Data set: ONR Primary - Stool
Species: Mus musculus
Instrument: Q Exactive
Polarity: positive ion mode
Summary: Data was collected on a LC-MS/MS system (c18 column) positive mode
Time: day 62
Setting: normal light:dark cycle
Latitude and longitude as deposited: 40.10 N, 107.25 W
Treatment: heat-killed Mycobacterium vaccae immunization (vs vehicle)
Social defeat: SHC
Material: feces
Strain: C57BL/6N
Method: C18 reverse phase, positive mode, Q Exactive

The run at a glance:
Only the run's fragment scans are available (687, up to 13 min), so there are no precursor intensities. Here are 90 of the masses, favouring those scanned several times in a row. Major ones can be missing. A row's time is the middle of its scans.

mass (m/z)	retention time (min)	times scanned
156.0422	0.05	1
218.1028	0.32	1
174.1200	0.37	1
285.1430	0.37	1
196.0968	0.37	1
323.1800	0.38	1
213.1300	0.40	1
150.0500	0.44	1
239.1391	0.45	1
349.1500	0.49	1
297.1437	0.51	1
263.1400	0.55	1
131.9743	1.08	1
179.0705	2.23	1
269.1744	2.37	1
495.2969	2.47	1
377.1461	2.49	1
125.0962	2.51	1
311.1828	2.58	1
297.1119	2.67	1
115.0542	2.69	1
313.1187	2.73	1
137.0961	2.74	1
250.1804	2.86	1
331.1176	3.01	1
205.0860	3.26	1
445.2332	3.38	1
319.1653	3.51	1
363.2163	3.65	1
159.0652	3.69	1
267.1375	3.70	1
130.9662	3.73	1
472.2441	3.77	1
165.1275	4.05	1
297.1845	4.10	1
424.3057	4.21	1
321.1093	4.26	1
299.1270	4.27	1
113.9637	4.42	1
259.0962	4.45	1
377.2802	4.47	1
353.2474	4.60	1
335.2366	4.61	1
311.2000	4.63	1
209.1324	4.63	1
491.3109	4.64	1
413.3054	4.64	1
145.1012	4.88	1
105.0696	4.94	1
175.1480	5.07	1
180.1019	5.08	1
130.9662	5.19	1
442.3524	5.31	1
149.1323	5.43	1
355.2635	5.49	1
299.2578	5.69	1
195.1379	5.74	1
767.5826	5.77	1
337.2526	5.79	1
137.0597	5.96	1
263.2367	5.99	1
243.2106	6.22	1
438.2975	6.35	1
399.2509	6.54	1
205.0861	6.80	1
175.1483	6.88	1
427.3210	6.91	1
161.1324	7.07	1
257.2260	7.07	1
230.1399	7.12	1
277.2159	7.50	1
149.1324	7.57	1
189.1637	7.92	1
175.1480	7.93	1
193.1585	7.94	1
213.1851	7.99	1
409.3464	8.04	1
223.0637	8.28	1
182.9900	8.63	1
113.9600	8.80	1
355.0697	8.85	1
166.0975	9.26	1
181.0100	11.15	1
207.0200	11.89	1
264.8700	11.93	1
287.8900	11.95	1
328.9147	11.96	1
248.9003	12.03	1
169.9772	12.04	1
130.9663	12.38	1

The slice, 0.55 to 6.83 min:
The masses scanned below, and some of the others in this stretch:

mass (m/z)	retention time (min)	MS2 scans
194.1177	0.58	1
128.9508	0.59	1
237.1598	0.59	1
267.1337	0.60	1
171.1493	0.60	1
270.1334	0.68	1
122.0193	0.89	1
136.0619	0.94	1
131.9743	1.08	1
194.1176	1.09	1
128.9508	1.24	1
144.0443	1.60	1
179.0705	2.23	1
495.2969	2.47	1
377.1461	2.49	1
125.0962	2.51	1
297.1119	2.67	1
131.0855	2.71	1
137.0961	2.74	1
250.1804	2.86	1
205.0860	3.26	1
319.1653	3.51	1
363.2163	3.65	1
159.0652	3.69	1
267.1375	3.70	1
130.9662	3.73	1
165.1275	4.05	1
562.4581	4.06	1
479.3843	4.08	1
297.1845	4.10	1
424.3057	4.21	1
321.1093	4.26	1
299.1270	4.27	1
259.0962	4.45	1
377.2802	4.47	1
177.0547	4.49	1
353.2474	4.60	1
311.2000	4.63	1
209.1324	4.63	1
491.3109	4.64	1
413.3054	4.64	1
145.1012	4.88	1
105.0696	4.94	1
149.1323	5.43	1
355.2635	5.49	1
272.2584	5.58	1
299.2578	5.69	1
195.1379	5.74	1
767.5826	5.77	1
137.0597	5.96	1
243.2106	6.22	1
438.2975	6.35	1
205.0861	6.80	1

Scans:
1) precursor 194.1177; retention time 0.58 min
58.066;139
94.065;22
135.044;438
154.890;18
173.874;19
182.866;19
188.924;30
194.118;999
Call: Ion C11H16NO2+, likely [M]+ of C11H16NO2; structure open. (p = 0.75).
Chance of each structure for C11H16NO2 [M]+:
(4-carboxyphenyl)methyl-trimethylazanium, C[N+](C)(C)Cc1ccc(C(=O)O)cc1: 0.29
(3-carboxyphenyl)methyl-trimethylazanium, C[N+](C)(C)Cc1cccc(C(=O)O)c1: 0.03
other: 0.68
Peaks:
58.066 C3H8N+ (loss of C8H8O2)
94.065 C6H8N+ (loss of C5H8O2)
135.044 C8H7O2+ (loss of C3H9N)
194.118 C11H16NO2+ (precursor)

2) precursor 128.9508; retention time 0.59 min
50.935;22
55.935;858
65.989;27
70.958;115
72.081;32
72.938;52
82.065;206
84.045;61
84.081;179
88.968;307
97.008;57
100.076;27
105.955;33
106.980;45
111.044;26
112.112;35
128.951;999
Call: Reads as inorganic or metal-containing ion. (p = 0.80)

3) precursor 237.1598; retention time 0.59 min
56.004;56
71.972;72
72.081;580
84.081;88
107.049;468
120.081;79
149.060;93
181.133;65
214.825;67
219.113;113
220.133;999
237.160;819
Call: [M+H]+ of C13H20N2O2; best candidate, uncertain: N-(4-aminobutyl)-3-(4-hydroxyphenyl)propanimidic acid, NCCCCNC(=O)CCc1ccc(O)cc1. (p = 0.61).
Chance of each structure for C13H20N2O2 [M+H]+:
N-(4-aminobutyl)-3-(4-hydroxyphenyl)propanimidic acid, NCCCCNC(=O)CCc1ccc(O)cc1: 0.61
N-(4-aminobutyl)-3-(2-hydroxyphenyl)propanamide, NCCCCNC(=O)CCc1ccccc1O: 0.04
other: 0.35
Peaks:
72.081 C4H10N+ (loss of C9H11NO2)
84.081 C5H10N+ (loss of C8H11NO2)
107.049 C7H7O+ (loss of C6H14N2O)
120.081 C8H10N+ (loss of C5H11NO2)
149.060 C9H9O2+ (loss of C4H12N2)
181.133 C10H17N2O+ (loss of C3H4O)
220.133 C13H18NO2+ (loss of NH3)
237.160 C13H21N2O2+ (precursor)

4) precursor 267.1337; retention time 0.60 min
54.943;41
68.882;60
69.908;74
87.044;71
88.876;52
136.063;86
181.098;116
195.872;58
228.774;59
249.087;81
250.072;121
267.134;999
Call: Tentative composition C13H19N2O4+. This scan alone may not settle the call.

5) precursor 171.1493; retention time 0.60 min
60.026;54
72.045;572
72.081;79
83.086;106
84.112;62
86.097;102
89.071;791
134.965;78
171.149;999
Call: Ion C9H19N2O+, likely [M+H]+ of C9H18N2O; structure open. (p = 0.88).
Chance of each structure for C9H18N2O [M+H]+:
3-Cyclohexyl-1,1-dimethylurea, CN(C)C(=O)NC1CCCCC1: 0.27
other: 0.73
Peaks:
72.045 C3H6NO+ (loss of C6H13N)
72.081 C4H10N+ (loss of C5H9NO)
83.086 C6H11+ (loss of C3H8N2O)
86.097 C5H12N+ (loss of C4H7NO)
89.071 C3H9N2O+ (loss of C6H10)
171.149 C9H19N2O+ (precursor)

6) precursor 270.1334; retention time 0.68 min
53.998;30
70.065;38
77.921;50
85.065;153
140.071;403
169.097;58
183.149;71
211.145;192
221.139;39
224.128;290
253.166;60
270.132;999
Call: Ion C13H20NO5+, likely [M+H]+ of C13H19NO5; structure open. This scan alone may not settle the call. (p = 0.87).
Peaks:
53.998 C2NO+
70.065 C4H8N+
85.065 C5H9O+ (loss of C8H11NO4)
140.071 C7H10NO2+ (loss of C6H10O3)
224.128 C12H18NO3+ (loss of CH2O2)
270.132 C13H20NO5+ (precursor)

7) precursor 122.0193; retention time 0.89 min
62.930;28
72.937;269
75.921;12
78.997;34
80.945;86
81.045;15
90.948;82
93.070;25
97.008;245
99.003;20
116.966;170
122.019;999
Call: No formula scored well. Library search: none.

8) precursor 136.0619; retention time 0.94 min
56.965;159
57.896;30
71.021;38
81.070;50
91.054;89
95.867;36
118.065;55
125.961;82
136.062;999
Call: Tentative composition C5H6N5+.

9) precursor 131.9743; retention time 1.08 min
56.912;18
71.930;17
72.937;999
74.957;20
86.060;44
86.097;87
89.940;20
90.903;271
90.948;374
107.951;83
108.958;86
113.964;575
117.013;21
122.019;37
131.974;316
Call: Reads as inorganic or metal-containing ion. (p = 0.80)

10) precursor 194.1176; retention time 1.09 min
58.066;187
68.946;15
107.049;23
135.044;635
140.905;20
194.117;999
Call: [M]+ of C11H16NO2; best candidate, uncertain: (4-carboxyphenyl)methyl-trimethylazanium, C[N+](C)(C)Cc1ccc(C(=O)O)cc1. (p = 0.58).
Chance of each structure for C11H16NO2 [M]+:
(4-carboxyphenyl)methyl-trimethylazanium, C[N+](C)(C)Cc1ccc(C(=O)O)cc1: 0.58
(3-carboxyphenyl)methyl-trimethylazanium, C[N+](C)(C)Cc1cccc(C(=O)O)c1: 0.06
other: 0.36
Peaks:
58.066 C3H8N+ (loss of C8H8O2)
135.044 C8H7O2+ (loss of C3H9N)
194.117 C11H16NO2+ (precursor)

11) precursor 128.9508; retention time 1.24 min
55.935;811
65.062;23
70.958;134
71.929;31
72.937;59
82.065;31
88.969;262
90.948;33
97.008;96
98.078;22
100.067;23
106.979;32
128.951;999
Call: Reads as inorganic or metal-containing ion. (p = 0.80)

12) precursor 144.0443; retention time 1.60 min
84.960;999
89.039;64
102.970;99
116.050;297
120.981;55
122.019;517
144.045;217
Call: Composition C9H6NO+; not identified further.

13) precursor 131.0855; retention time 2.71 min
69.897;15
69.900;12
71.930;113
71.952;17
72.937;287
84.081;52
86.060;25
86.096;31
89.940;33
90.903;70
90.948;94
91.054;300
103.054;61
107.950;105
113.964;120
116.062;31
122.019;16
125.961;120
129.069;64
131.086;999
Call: Mass differences fit C2H4 to 103.054. By mass alone: 129.069 C10H9+, 103.054 C8H7+, 91.054 C7H7+. Possible markers: 91.054 (benzyl or tropylium). No formula scored well. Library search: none.

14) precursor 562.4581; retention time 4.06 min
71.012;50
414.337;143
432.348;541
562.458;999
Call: Ion C33H60N3O4+, likely [M+H]+ of C33H59N3O4; structure open. (p = 0.72).
Chance of each structure for C33H59N3O4 [M+H]+:
CC(=O)NCCCCNCCCNC(=O)CCC(C)C1CCC2C3CC(O)C4CC(O)CCC4(C)C3CCC12C: 0.43
CC(=O)NCCCCNCCCNC(=O)CCC(C)C1CCC2C3CCC4CC(O)CCC4(C)C3CC(O)C12C: 0.19
N-acetyl-spermidine-CDCA, CC(=O)NCCCCNCCCNC(=O)CCC(C)C1CCC2C3C(O)CC4CC(O)CCC4(C)C3CCC12C: 0.04
other: 0.34
Peaks:
71.012 C3H3O2+
414.337 C27H44NO2+ (loss of C6H16N2O2)
432.348 C27H46NO3+ (loss of C6H14N2O)
562.458 C33H60N3O4+ (precursor)

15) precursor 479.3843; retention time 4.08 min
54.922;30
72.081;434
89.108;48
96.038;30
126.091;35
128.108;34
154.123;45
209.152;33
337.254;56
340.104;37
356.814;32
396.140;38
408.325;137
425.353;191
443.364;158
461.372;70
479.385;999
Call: [M+H]+ of C28H50N2O4; probably Putrescine-CA, CC(CCC(=O)NCCCCN)C1CCC2C3C(O)CC4CC(O)CCC4(C)C3CC(O)C12C or a near isomer. (p = 0.90). Likely class: Steroids and steroid derivatives.
Chance of each structure for C28H50N2O4 [M+H]+:
Putrescine-CA, CC(CCC(=O)NCCCCN)C1CCC2C3C(O)CC4CC(O)CCC4(C)C3CC(O)C12C: 0.24
CC(CCC(=O)NCCCCN)C1C(O)CC2C3C(O)CC4CC(O)CCC4(C)C3CCC21C (in silico): 0.06
other: 0.70
Peaks:
72.081 C4H10N+
89.108 C4H13N2+
126.091 C7H12NO+
128.108 C7H14NO+
154.123 C9H16NO+
408.325 C28H42NO+
425.353 C28H45N2O+ (loss of 3 H2O)
443.364 C28H47N2O2+ (loss of 2 H2O)
479.385 C28H51N2O4+ (precursor)

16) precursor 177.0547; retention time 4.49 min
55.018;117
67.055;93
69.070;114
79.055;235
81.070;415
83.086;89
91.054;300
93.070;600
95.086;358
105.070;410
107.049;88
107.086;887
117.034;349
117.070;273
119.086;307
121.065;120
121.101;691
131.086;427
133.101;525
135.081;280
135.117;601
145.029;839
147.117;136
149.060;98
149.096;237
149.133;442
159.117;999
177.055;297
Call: Tentative composition C10H9O3+.

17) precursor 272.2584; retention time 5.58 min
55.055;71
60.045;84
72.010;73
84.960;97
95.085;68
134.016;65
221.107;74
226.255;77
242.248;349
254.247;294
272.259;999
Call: Composition C16H34NO2+; not identified further.

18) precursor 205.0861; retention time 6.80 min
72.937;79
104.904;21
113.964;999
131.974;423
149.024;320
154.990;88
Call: Composition C12H13O3+; not identified further. This scan alone may not settle the call. Some main peaks are unassigned, so the spectrum may be mixed.

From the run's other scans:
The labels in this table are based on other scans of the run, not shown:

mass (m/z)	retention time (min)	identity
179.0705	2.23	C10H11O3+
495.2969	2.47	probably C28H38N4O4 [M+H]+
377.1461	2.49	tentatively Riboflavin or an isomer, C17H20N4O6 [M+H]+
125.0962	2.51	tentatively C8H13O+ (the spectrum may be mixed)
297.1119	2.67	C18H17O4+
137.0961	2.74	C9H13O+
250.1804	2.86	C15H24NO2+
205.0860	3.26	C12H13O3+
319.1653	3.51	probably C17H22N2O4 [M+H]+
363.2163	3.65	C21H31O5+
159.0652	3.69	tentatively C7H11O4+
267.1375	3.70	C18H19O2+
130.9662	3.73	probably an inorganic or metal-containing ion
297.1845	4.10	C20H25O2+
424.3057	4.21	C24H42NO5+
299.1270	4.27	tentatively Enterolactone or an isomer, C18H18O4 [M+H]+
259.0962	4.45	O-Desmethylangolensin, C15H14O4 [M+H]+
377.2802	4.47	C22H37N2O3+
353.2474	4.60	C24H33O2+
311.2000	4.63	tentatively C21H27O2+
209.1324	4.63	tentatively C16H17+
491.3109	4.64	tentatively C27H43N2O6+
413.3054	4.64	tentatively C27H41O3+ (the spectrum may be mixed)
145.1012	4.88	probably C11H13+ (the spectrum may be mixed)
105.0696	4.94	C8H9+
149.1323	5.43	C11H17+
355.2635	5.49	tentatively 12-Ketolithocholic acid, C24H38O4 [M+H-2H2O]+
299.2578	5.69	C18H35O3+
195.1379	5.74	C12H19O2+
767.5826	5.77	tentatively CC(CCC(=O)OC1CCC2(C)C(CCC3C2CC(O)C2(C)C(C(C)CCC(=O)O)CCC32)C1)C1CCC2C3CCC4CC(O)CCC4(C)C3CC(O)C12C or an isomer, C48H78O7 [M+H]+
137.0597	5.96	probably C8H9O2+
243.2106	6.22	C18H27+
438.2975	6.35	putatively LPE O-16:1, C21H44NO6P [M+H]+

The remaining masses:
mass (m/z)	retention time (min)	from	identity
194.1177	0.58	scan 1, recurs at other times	probably C11H16NO2 [M]+ (perhaps background, or a peak's tail)
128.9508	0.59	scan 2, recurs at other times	probably an inorganic or metal-containing ion (perhaps background, or a peak's tail)
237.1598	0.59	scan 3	tentatively N-(4-aminobutyl)-3-(4-hydroxyphenyl)propanimidic acid, C13H20N2O2 [M+H]+
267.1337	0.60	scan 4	tentatively C13H19N2O4+
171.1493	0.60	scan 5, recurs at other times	probably C9H18N2O [M+H]+ (perhaps background, or a peak's tail)
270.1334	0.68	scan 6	probably C13H19NO5 [M+H]+
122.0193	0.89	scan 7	unknown
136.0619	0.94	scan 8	tentatively C5H6N5+
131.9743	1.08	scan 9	probably an inorganic or metal-containing ion
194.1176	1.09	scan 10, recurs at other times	tentatively (4-carboxyphenyl)methyl-trimethylazanium, C11H16NO2 [M]+, usually a lab contaminant (perhaps background, or a peak's tail)
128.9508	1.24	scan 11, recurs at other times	probably an inorganic or metal-containing ion (perhaps background, or a peak's tail)
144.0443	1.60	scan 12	probably C9H6NO+
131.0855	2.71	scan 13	unknown
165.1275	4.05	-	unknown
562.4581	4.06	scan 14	probably C33H59N3O4 [M+H]+
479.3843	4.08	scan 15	likely Putrescine-CA or an isomer, C28H50N2O4 [M+H]+
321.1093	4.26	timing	probably [M+Na]+ of the molecule that gives 299.1270 (tentatively Enterolactone or an isomer)
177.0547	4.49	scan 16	tentatively C10H9O3+
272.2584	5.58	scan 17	probably C16H34NO2+
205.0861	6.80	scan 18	probably C12H13O3+ (the spectrum may be mixed)

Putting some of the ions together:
- At 4.27 min, 2 masses probably come from one molecule, tentatively Enterolactone or an isomer (C18H18O4): 299.1270 [M+H]+ and 321.1093 [M+Na]+.